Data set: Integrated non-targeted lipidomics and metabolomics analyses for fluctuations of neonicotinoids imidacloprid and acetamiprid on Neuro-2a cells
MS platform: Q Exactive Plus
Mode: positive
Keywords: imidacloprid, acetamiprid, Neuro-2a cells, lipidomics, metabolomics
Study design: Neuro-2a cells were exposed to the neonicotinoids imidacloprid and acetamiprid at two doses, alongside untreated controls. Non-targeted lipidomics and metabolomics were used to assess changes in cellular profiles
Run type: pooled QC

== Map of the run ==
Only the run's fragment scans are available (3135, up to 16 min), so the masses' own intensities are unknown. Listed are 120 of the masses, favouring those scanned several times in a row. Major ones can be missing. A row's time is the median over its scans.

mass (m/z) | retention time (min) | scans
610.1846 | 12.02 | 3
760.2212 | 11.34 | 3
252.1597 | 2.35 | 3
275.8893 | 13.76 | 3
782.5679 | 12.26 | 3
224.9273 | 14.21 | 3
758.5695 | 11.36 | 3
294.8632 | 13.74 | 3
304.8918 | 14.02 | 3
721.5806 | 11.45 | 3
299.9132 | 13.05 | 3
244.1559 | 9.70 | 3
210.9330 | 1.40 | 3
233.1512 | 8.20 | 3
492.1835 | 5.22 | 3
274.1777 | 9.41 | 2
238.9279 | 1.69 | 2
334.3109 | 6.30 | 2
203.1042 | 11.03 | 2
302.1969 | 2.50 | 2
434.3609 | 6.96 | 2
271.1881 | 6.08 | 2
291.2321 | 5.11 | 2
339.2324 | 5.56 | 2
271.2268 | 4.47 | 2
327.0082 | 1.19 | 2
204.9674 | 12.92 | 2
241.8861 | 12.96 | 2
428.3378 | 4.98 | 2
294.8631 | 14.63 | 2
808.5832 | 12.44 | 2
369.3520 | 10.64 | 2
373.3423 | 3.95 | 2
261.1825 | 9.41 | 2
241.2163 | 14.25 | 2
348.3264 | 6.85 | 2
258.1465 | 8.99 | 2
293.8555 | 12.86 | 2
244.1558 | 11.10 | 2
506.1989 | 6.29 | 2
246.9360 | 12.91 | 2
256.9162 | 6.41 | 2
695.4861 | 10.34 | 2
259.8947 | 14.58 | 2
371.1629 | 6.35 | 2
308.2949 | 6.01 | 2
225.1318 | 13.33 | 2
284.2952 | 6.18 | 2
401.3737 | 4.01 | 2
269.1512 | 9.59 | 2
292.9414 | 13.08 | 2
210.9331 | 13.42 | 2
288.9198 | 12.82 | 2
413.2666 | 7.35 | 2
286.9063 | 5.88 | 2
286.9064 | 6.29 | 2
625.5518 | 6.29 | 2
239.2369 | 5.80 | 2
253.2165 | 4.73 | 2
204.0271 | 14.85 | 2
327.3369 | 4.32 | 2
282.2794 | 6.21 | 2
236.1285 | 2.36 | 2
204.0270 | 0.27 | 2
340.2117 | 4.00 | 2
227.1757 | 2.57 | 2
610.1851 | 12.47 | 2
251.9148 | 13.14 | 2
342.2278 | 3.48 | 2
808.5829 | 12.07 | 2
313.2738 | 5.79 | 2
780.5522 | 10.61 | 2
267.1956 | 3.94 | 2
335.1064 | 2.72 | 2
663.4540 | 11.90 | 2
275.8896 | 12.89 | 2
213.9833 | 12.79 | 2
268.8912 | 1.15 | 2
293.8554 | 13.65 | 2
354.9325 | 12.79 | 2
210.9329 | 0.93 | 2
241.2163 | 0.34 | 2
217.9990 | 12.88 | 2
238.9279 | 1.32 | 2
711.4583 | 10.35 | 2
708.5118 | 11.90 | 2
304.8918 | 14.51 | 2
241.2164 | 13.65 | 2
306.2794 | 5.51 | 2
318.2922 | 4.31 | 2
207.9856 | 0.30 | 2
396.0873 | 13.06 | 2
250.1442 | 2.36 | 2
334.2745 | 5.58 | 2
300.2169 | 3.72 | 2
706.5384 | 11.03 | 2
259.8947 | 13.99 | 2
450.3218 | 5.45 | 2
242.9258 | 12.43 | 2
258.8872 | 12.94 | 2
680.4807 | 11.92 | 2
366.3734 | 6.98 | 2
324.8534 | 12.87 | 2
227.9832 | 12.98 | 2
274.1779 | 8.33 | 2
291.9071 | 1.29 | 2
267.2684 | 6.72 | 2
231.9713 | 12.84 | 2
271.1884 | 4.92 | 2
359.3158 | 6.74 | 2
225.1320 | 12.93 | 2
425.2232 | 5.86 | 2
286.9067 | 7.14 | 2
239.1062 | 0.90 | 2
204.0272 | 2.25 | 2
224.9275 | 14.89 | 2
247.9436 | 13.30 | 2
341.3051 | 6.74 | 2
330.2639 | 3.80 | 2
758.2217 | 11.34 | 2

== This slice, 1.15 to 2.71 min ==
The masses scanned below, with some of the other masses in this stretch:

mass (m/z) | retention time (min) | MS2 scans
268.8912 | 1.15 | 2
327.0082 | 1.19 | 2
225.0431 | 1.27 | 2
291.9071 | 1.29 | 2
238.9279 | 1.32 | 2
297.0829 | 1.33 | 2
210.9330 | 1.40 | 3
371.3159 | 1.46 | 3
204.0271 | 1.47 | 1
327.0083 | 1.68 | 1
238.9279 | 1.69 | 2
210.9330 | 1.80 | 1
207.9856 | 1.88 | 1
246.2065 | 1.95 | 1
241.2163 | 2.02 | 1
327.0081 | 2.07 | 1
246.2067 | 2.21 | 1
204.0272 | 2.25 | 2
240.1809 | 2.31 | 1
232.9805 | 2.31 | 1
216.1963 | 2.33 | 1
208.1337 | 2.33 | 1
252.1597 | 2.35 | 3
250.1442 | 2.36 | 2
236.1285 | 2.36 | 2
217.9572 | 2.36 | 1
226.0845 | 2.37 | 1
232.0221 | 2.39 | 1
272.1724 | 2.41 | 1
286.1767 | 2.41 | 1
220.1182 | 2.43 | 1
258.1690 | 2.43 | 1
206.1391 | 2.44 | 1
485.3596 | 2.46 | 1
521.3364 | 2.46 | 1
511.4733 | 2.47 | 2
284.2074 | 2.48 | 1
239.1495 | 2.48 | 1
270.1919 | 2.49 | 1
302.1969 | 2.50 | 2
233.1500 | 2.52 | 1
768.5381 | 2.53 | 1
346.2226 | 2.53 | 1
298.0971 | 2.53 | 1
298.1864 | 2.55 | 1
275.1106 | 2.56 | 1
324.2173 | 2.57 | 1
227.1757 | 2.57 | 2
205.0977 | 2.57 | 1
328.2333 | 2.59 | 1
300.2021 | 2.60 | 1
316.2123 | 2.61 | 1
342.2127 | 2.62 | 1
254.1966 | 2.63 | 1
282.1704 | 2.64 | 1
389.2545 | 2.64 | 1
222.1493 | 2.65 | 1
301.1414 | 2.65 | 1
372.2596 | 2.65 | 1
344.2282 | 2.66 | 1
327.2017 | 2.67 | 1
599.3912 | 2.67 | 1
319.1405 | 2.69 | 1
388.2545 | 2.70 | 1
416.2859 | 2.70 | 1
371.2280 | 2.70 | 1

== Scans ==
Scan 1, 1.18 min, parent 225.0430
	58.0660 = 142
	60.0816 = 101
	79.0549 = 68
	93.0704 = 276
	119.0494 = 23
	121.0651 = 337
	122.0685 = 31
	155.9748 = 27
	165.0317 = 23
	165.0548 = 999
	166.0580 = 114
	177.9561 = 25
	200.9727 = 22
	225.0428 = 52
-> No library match. No confident formula. Small ions: 121.0651 C8H9O+, 93.0704 C7H9+, 79.0549 C6H7+.

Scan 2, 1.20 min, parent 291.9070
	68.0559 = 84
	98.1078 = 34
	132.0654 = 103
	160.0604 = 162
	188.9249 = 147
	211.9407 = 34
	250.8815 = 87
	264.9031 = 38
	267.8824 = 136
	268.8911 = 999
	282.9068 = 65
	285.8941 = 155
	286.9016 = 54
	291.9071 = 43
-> Likely inorganic or metal-containing ion.

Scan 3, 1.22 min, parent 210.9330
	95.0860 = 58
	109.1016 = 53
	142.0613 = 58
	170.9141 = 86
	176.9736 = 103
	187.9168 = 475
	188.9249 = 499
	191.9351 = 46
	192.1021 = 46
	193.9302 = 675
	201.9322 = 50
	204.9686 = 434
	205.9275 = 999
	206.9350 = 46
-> Likely inorganic or metal-containing ion.

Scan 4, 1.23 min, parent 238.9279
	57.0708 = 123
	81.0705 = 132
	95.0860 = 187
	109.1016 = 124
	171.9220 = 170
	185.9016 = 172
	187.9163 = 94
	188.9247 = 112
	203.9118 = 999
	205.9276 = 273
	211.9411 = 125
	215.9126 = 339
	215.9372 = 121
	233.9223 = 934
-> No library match. No confident formula.

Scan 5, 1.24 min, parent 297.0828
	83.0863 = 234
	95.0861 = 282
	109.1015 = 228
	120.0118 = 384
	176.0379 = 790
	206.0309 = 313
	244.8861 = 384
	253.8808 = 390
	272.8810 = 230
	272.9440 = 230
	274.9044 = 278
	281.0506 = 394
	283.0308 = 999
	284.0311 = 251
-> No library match. No confident formula. Small ions: 95.0861 C7H11+, 83.0863 C6H11+.

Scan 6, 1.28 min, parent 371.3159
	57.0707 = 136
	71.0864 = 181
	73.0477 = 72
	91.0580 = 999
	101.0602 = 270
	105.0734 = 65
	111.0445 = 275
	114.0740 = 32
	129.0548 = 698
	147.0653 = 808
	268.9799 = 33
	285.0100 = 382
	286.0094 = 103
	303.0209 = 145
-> Composition C22H43O4+; not identified further. Class: Fatty Acyls.
Fragment ions:
  147.0653 C6H11O4+
  129.0548 C6H9O3+
  111.0445 C6H7O2+
  101.0602 C5H9O2+
  71.0864 C5H11+
  57.0707 C4H9+

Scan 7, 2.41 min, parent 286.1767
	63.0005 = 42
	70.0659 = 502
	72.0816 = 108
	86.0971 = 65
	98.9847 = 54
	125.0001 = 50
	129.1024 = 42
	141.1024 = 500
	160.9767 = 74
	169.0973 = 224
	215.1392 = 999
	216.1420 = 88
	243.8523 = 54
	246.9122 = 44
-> Tentatively Ala-Pro-Val, CC(N)C(=O)N1CCCC1C(=O)NC(C(=O)O)C(C)C or a related isomer (C13H23N3O4, [M+H]+).
Fragment ions:
  215.1392 C10H19N2O3+ (loss of C3H5NO)
  169.0973 C8H13N2O2+ (loss of C5H11NO2)
  141.1024 C7H13N2O+ (loss of C6H11NO3)
  129.1024 C6H13N2O+ (loss of C7H11NO3)
  86.0971 C5H12N+
  72.0816 C4H10N+
  70.0659 C4H8N+

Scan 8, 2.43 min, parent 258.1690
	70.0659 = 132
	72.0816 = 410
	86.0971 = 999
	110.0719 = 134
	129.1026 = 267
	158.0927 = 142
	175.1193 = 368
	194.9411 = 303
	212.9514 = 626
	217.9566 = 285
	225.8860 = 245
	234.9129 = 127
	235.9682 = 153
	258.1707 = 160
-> Ion formula probably C13H24NO4+. This scan alone may not settle the call.

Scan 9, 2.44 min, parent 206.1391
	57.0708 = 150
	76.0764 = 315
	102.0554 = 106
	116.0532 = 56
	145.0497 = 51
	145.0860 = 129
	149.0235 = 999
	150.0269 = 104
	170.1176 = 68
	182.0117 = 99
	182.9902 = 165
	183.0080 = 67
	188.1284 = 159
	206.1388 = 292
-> Composition C9H20NO4+; not identified further.

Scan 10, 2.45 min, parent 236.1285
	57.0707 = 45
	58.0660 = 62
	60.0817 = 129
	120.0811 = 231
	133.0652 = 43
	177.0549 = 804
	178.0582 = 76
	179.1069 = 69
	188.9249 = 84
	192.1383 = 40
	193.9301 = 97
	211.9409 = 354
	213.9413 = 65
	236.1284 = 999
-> Ion formula probably C13H18NO3+. The call may need more than this one scan.
Fragment ions:
  236.1284 C13H18NO3+ (precursor)
  192.1383 C12H18NO+ (loss of CO2)
  179.1069 C11H15O2+ (loss of C2H3NO)
  177.0549 C10H9O3+ (loss of C3H9N)
  133.0652 C9H9O+ (loss of C4H9NO2)
  120.0811 C8H10N+ (loss of C5H8O3)
  60.0817 C3H10N+ (loss of C10H8O3)
  58.0660 C3H8N+ (loss of C10H10O3)
  57.0707 C4H9+ (loss of C9H9NO3)

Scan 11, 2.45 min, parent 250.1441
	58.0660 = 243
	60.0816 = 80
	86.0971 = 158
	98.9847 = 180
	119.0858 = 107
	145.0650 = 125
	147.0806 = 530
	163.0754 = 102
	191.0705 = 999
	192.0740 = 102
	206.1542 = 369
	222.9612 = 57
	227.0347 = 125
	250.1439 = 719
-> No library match. Formula candidates: C14H20NO3+, score 0.70. If right, neutral C14H19NO3, [M+H]+. Assuming C14H20NO3+: assigned ions: 206.1542 C13H20NO+, 191.0705 C11H11O3+, 163.0754 C10H11O2+, 147.0806 C10H11O+, 145.0650 C10H9O+, 119.0858 C9H11+, 86.0971 C5H12N+, 60.0816 C3H10N+, 58.0660 C3H8N+. Mass differences fit CO2 to 206.1542, C3H9N to 191.0705.

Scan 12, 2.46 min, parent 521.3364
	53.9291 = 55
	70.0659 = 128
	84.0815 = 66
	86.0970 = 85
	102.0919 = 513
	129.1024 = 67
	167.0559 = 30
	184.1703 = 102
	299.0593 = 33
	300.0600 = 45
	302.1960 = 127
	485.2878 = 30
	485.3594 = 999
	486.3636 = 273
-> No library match. No confident formula. Small ions: 129.1024 C6H13N2O+, 102.0919 C5H12NO+, 86.0970 C5H12N+, 84.0815 C5H10N+, 70.0659 C4H8N+.

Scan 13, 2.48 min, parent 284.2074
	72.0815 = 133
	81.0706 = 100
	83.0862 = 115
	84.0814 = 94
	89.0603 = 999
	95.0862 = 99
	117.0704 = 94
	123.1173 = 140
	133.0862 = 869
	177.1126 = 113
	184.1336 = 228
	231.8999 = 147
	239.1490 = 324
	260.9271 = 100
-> Composition C12H30NO6+; not identified further. Class: Organooxygen compounds. This scan alone may not settle the call.
Fragment ions:
  239.1490 C10H23O6+ (loss of C2H7N)
  184.1336 C10H18NO2+
  133.0862 C6H13O3+
  123.1173 C9H15+
  117.0704 C9H9+
  95.0862 C7H11+
  89.0603 C4H9O2+
  83.0862 C6H11+
  81.0706 C6H9+

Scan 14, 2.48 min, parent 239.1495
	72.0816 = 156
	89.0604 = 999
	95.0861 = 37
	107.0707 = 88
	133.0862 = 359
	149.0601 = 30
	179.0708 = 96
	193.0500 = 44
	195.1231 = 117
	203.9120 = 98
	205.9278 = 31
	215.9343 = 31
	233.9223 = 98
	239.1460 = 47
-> Tentatively pentaethylene glycol, OCCOCCOCCOCCOCCO or a related isomer (C10H22O6, [M+H]+).
Candidates for C10H22O6 [M+H]+, with the chance of each:
  pentaethylene glycol, OCCOCCOCCOCCOCCO, p=45%
  none of these, p=55%
Fragment ions:
  195.1231 C8H19O5+ (loss of C2H4O)
  133.0862 C6H13O3+ (loss of C4H10O3)
  107.0707 C4H11O3+ (loss of C6H12O3)
  89.0604 C4H9O2+ (loss of C6H14O4)

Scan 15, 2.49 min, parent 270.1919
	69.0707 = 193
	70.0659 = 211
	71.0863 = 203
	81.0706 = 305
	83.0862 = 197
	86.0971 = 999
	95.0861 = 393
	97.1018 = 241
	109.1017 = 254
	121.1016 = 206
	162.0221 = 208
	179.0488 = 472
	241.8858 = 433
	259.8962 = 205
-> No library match. No confident formula. Small ions: 70.0659 C4H8N+, 69.0707 C5H9+. Possible markers: 70.0659 (proline immonium).

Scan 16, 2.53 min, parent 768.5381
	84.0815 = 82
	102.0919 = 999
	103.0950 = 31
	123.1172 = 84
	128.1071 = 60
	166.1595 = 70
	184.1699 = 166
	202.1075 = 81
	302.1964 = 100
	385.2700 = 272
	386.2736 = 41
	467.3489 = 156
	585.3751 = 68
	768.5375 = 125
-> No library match. No confident formula. Small ions: 166.1595 C11H20N+, 128.1071 C7H14NO+, 123.1172 C9H15+, 102.0919 C5H12NO+, 84.0815 C5H10N+.

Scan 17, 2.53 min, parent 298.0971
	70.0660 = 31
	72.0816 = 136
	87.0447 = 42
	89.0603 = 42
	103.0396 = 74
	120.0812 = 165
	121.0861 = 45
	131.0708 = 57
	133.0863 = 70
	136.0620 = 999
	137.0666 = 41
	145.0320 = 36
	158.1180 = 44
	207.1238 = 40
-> Tentatively 5'-methylthioadenosine, CSCC1OC(n2cnc3c(N)ncnc32)C(O)C1O (C11H15N5O3S, [M+H]+). Class: 5'-deoxyribonucleosides.
Candidates for C11H15N5O3S [M+H]+, with the chance of each:
  5'-methylthioadenosine, CSCC1OC(n2cnc3c(N)ncnc32)C(O)C1O, p=64%
  CSCC1OCC(O)(n2cnc3c(N)ncnc32)C1O, p=4%
  none of these, p=32%
Fragment ions:
  207.1238 C10H15N4O+ (loss of CHNO2S)
  136.0620 C5H6N5+ (loss of C6H10O3S)
  131.0708 C6H11O3+ (loss of C5H5N5S)
  120.0812 C8H10N+ (loss of C3H6N4O3S)
  103.0396 C4H7O3+ (loss of C7H9N5S)
  87.0447 C4H7O2+
  72.0816 C4H10N+

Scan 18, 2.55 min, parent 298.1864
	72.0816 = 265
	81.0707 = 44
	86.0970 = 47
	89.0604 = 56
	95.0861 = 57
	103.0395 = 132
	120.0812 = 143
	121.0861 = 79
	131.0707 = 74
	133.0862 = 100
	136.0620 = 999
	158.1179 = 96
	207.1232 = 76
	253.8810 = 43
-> Ion formula probably C12H28NO7+. The call may need more than this one scan. Much of the strong signal is not assigned to this ion.

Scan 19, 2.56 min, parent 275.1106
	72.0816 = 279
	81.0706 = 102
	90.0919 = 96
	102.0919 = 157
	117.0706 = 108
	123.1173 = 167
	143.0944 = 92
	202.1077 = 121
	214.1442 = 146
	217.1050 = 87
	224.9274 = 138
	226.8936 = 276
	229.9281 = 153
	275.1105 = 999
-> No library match. No confident formula. Small ions: 123.1173 C9H15+, 117.0706 C9H9+, 102.0919 C5H12NO+, 90.0919 C4H12NO+, 81.0706 C6H9+, 72.0816 C4H10N+.

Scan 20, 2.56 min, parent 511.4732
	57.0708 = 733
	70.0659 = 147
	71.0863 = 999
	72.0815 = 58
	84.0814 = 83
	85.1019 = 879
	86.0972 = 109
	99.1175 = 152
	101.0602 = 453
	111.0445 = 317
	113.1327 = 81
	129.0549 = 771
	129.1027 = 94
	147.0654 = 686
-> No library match. No confident formula. Small ions: 129.1027 C6H13N2O+, 129.0549 C6H9O3+, 113.1327 C8H17+, 111.0445 C6H7O2+, 101.0602 C5H9O2+, 99.1175 C7H15+, 86.0972 C5H12N+, 85.1019 C6H13+, 84.0814 C5H10N+, 72.0815 C4H10N+, 71.0863 C5H11+, 70.0659 C4H8N+.

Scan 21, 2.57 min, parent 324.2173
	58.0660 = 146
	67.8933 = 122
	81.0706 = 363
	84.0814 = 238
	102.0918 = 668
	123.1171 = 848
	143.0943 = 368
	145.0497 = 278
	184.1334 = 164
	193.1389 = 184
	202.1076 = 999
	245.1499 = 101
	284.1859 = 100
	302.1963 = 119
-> Ion formula probably C18H30NO4+. This scan alone may not settle the call.
Fragment ions:
  284.1859 C15H26NO4+ (loss of C3H4)
  202.1076 C9H16NO4+ (loss of C9H14)
  184.1334 C10H18NO2+ (loss of C8H12O2)
  145.0497 C6H9O4+ (loss of C12H21N)
  123.1171 C9H15+
  81.0706 C6H9+

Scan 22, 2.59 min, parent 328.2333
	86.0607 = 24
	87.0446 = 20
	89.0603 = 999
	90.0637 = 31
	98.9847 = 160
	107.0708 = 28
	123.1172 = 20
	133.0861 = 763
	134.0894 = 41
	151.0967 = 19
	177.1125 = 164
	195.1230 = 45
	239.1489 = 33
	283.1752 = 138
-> Tentatively CCOCCOCCOCCOCCOCCOCCO (C14H30O7, [M+NH4]+).
Candidates for C14H30O7 [M+NH4]+, with the chance of each:
  CCOCCOCCOCCOCCOCCOCCO, p=50%
  none of these, p=50%
Fragment ions:
  283.1752 C12H27O7+ (loss of C2H7N)
  195.1230 C8H19O5+ (loss of C6H15NO2)
  177.1125 C8H17O4+
  133.0861 C6H13O3+
  89.0603 C4H9O2+

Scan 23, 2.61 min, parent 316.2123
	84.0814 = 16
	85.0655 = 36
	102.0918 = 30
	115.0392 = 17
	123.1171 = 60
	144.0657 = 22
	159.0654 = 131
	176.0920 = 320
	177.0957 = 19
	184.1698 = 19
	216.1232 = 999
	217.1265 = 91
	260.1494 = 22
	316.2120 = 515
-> Tentatively COC(=O)CCC(=O)OCCN1C(C)(C)CC(O)CC1(C)C (C16H29NO5, [M+H]+).
Candidates for C16H29NO5 [M+H]+, with the chance of each:
  COC(=O)CCC(=O)OCCN1C(C)(C)CC(O)CC1(C)C, p=65%
  C=C(CC(=O)OC)OOCCN1C(C)(C)CC(O)CC1(C)C, p=6%
  COC(=O)CCC(=O)OCCN1C(C)(C)CCC(O)C1(C)C, p=3%
  none of these, p=26%
Fragment ions:
  316.2120 C16H30NO5+ (precursor)
  216.1232 C10H18NO4+ (loss of C6H12O)
  176.0920 C7H14NO4+ (loss of C9H16O)
  159.0654 C7H11O4+ (loss of C9H19NO)
  123.1171 C9H15+ (loss of C7H15NO5)

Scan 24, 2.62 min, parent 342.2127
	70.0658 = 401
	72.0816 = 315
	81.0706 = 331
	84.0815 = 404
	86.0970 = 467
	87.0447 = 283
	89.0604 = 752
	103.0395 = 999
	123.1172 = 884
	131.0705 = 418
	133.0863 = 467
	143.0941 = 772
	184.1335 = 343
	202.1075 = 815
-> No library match. Formula candidates: C14H32NO8+, score 0.65. Assuming C14H32NO8+: assigned product ions: 184.1335 C10H18NO2+, 133.0863 C6H13O3+, 131.0705 C6H11O3+, 123.1172 C9H15+, 103.0395 C4H7O3+, 89.0604 C4H9O2+, 87.0447 C4H7O2+, 81.0706 C6H9+.

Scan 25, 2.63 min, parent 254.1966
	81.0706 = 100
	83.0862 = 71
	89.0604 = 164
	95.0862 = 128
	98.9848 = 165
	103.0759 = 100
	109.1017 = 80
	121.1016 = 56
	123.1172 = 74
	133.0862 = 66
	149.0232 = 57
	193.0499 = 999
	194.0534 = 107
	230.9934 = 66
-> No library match. No confident formula.

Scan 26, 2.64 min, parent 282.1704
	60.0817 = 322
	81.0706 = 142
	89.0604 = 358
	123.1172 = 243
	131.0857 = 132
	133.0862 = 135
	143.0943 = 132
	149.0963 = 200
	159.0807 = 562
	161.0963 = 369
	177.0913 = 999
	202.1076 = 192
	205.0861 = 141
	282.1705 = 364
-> Ion formula probably C15H24NO4+.
Fragment ions:
  282.1705 C15H24NO4+ (precursor)
  205.0861 C12H13O3+
  202.1076 C9H16NO4+ (loss of C6H8)
  177.0913 C11H13O2+ (loss of C4H11NO2)
  161.0963 C11H13O+ (loss of C4H11NO3)
  149.0963 C10H13O+ (loss of C5H11NO3)
  131.0857 C10H11+ (loss of C5H13NO4)
  123.1172 C9H15+ (loss of C6H9NO4)
  81.0706 C6H9+

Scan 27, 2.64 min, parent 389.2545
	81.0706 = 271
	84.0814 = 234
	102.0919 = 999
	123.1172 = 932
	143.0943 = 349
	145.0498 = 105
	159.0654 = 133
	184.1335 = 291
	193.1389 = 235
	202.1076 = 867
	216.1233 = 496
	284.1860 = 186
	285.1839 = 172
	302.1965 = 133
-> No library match. No confident formula. Small ions: 123.1172 C9H15+, 102.0919 C5H12NO+, 84.0814 C5H10N+, 81.0706 C6H9+. Possible markers: 84.0814 (lysine or pipecolate immonium).

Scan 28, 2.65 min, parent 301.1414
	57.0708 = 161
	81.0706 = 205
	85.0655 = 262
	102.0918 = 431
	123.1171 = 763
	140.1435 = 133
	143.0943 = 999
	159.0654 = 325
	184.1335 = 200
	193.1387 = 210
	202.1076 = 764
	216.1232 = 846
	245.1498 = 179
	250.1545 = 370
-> Composition C16H22NaO4+; not identified further. This ion alone may not settle the call. Much of the strong signal is not assigned to this ion.

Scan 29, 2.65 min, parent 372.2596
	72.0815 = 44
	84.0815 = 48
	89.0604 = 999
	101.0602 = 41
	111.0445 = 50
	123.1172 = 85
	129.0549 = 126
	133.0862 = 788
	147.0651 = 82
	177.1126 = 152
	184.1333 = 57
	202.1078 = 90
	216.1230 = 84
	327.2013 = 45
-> Likely formula C16H34O8 ([M+NH4]+, ion C16H38NO8+). Class: Organooxygen compounds. This scan alone may not settle the call.
Candidates for C16H34O8 [M+NH4]+, with the chance of each:
  CCOCCOCCOCCOCCOCCOCCOCCO, p=26%
  none of these, p=74%
Fragment ions:
  327.2013 C14H31O8+ (loss of C2H7N)
  202.1078 C9H16NO4+
  184.1333 C10H18NO2+
  177.1126 C8H17O4+
  147.0651 C6H11O4+
  133.0862 C6H13O3+
  129.0549 C6H9O3+
  123.1172 C9H15+
  111.0445 C6H7O2+
  101.0602 C5H9O2+
  89.0604 C4H9O2+

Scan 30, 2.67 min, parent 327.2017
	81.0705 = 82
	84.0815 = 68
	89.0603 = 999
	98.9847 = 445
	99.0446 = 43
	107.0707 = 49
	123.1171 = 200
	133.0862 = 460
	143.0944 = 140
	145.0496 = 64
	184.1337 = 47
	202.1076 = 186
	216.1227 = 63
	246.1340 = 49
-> Likely heptaethylene glycol, OCCOCCOCCOCCOCCOCCOCCO (C14H30O8, [M+H]+). Class: Organooxygen compounds.
Candidates for C14H30O8 [M+H]+, with the chance of each:
  heptaethylene glycol, OCCOCCOCCOCCOCCOCCOCCO, p=88%
  none of these, p=12%
Fragment ions:
  145.0496 C6H9O4+
  133.0862 C6H13O3+ (piece *CCOCCOCCO)
  123.1171 C9H15+
  107.0707 C4H11O3+ (piece *OCCOCCO)
  99.0446 C5H7O2+
  89.0603 C4H9O2+ (piece *CCOCCO)
  81.0705 C6H9+

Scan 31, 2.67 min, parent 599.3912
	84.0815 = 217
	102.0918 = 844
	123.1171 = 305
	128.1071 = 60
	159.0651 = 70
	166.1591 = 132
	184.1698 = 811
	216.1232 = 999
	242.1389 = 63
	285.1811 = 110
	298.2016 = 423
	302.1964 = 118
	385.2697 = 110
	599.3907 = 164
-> Ion formula probably C31H55N2O9+.
Fragment ions:
  599.3907 C31H55N2O9+ (precursor)
  385.2697 C20H37N2O5+
  302.1964 C15H28NO5+
  298.2016 C16H28NO4+
  285.1811 C14H25N2O4+
  242.1389 C12H20NO4+
  216.1232 C10H18NO4+
  184.1698 C11H22NO+
  166.1591 C11H20N+
  159.0651 C7H11O4+
  128.1071 C7H14NO+
  123.1171 C9H15+
  102.0918 C5H12NO+
  84.0815 C5H10N+

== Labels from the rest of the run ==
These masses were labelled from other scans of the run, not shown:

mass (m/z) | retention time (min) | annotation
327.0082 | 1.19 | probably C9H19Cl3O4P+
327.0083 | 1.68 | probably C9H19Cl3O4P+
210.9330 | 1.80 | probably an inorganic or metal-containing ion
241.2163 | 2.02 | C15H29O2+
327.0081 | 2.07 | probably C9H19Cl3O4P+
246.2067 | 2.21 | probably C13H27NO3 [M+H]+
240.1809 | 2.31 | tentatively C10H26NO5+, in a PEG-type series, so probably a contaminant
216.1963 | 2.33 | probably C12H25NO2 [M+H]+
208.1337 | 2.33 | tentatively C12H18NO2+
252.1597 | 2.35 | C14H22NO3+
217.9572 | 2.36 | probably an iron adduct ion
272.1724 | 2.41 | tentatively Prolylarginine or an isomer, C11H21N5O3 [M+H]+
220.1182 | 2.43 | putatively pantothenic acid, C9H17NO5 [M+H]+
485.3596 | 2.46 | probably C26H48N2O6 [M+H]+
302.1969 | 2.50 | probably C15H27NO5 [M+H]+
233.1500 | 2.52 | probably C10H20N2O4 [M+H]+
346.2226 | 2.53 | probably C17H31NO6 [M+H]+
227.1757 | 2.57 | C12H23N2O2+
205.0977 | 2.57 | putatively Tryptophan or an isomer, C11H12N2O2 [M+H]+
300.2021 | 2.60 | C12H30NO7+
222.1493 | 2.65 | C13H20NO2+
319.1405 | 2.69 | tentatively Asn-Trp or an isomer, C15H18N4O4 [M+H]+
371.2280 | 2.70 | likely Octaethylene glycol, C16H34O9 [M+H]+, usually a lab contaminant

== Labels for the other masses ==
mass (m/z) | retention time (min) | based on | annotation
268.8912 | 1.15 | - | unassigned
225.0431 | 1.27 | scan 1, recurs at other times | unassigned (perhaps background, or a peak's tail)
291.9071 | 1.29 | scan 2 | probably an inorganic or metal-containing ion
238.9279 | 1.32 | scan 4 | unassigned
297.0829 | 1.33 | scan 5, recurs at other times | unassigned (perhaps background, or a peak's tail)
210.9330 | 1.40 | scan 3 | probably an inorganic or metal-containing ion
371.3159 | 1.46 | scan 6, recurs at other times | C22H43O4+ (perhaps background, or a peak's tail)
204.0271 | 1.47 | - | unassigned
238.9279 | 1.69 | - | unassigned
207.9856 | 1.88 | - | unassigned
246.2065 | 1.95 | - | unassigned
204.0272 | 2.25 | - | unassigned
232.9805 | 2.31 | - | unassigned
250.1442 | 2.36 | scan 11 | unassigned
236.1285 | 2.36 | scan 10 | tentatively C13H18NO3+
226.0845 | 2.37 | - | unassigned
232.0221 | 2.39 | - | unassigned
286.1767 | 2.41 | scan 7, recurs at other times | tentatively Ala-Pro-Val or an isomer, C13H23N3O4 [M+H]+ (perhaps background, or a peak's tail)
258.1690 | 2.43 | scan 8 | tentatively C13H24NO4+
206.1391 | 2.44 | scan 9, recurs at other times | probably C9H20NO4+ (perhaps background, or a peak's tail)
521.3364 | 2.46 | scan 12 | unassigned
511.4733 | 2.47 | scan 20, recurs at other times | unassigned (perhaps background, or a peak's tail)
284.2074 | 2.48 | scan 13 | probably C12H30NO6+, in a PEG-type series, so probably a contaminant
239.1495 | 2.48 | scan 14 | tentatively pentaethylene glycol or an isomer, C10H22O6 [M+H]+, usually a lab contaminant
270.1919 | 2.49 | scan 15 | unassigned
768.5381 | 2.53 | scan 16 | unassigned
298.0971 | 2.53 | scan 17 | tentatively 5'-methylthioadenosine, C11H15N5O3S [M+H]+
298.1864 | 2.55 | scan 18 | tentatively C12H28NO7+ (the spectrum may be mixed)
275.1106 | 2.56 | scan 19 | unassigned
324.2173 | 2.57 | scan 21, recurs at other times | tentatively C18H30NO4+ (perhaps background, or a peak's tail)
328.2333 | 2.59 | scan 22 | tentatively CCOCCOCCOCCOCCOCCOCCO, C14H30O7 [M+NH4]+, usually a lab contaminant
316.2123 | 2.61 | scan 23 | tentatively COC(=O)CCC(=O)OCCN1C(C)(C)CC(O)CC1(C)C, C16H29NO5 [M+H]+, usually a lab contaminant
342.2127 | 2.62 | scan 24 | unassigned
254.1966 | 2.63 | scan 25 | unassigned
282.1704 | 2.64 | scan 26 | tentatively C15H24NO4+
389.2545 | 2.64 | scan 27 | unassigned
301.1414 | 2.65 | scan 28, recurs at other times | probably C16H22NaO4+ (the spectrum may be mixed) (perhaps background, or a peak's tail)
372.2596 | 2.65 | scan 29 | probably C16H34O8 [M+NH4]+, in a PEG-type series, so probably a contaminant
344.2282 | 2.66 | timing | probably [M+NH4]+ of the molecule that gives 327.2017 (likely heptaethylene glycol), usually a lab contaminant
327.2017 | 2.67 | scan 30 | likely heptaethylene glycol, C14H30O8 [M+H]+, usually a lab contaminant
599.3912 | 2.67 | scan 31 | tentatively C31H55N2O9+
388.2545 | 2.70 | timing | probably [M+NH4]+ of the molecule that gives 371.2280 (likely Octaethylene glycol), usually a lab contaminant
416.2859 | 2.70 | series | likely a PEG-type polymer or detergent, in a series with steps of C2H4O

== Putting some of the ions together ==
- At 2.67 min, 2 masses probably come from one molecule, likely heptaethylene glycol (C14H30O8), usually a lab contaminant: 327.2017 [M+H]+ and 344.2282 [M+NH4]+.
- At 2.70 min, 2 masses probably come from one molecule, likely Octaethylene glycol (C16H34O9), usually a lab contaminant: 371.2280 [M+H]+ and 388.2545 [M+NH4]+.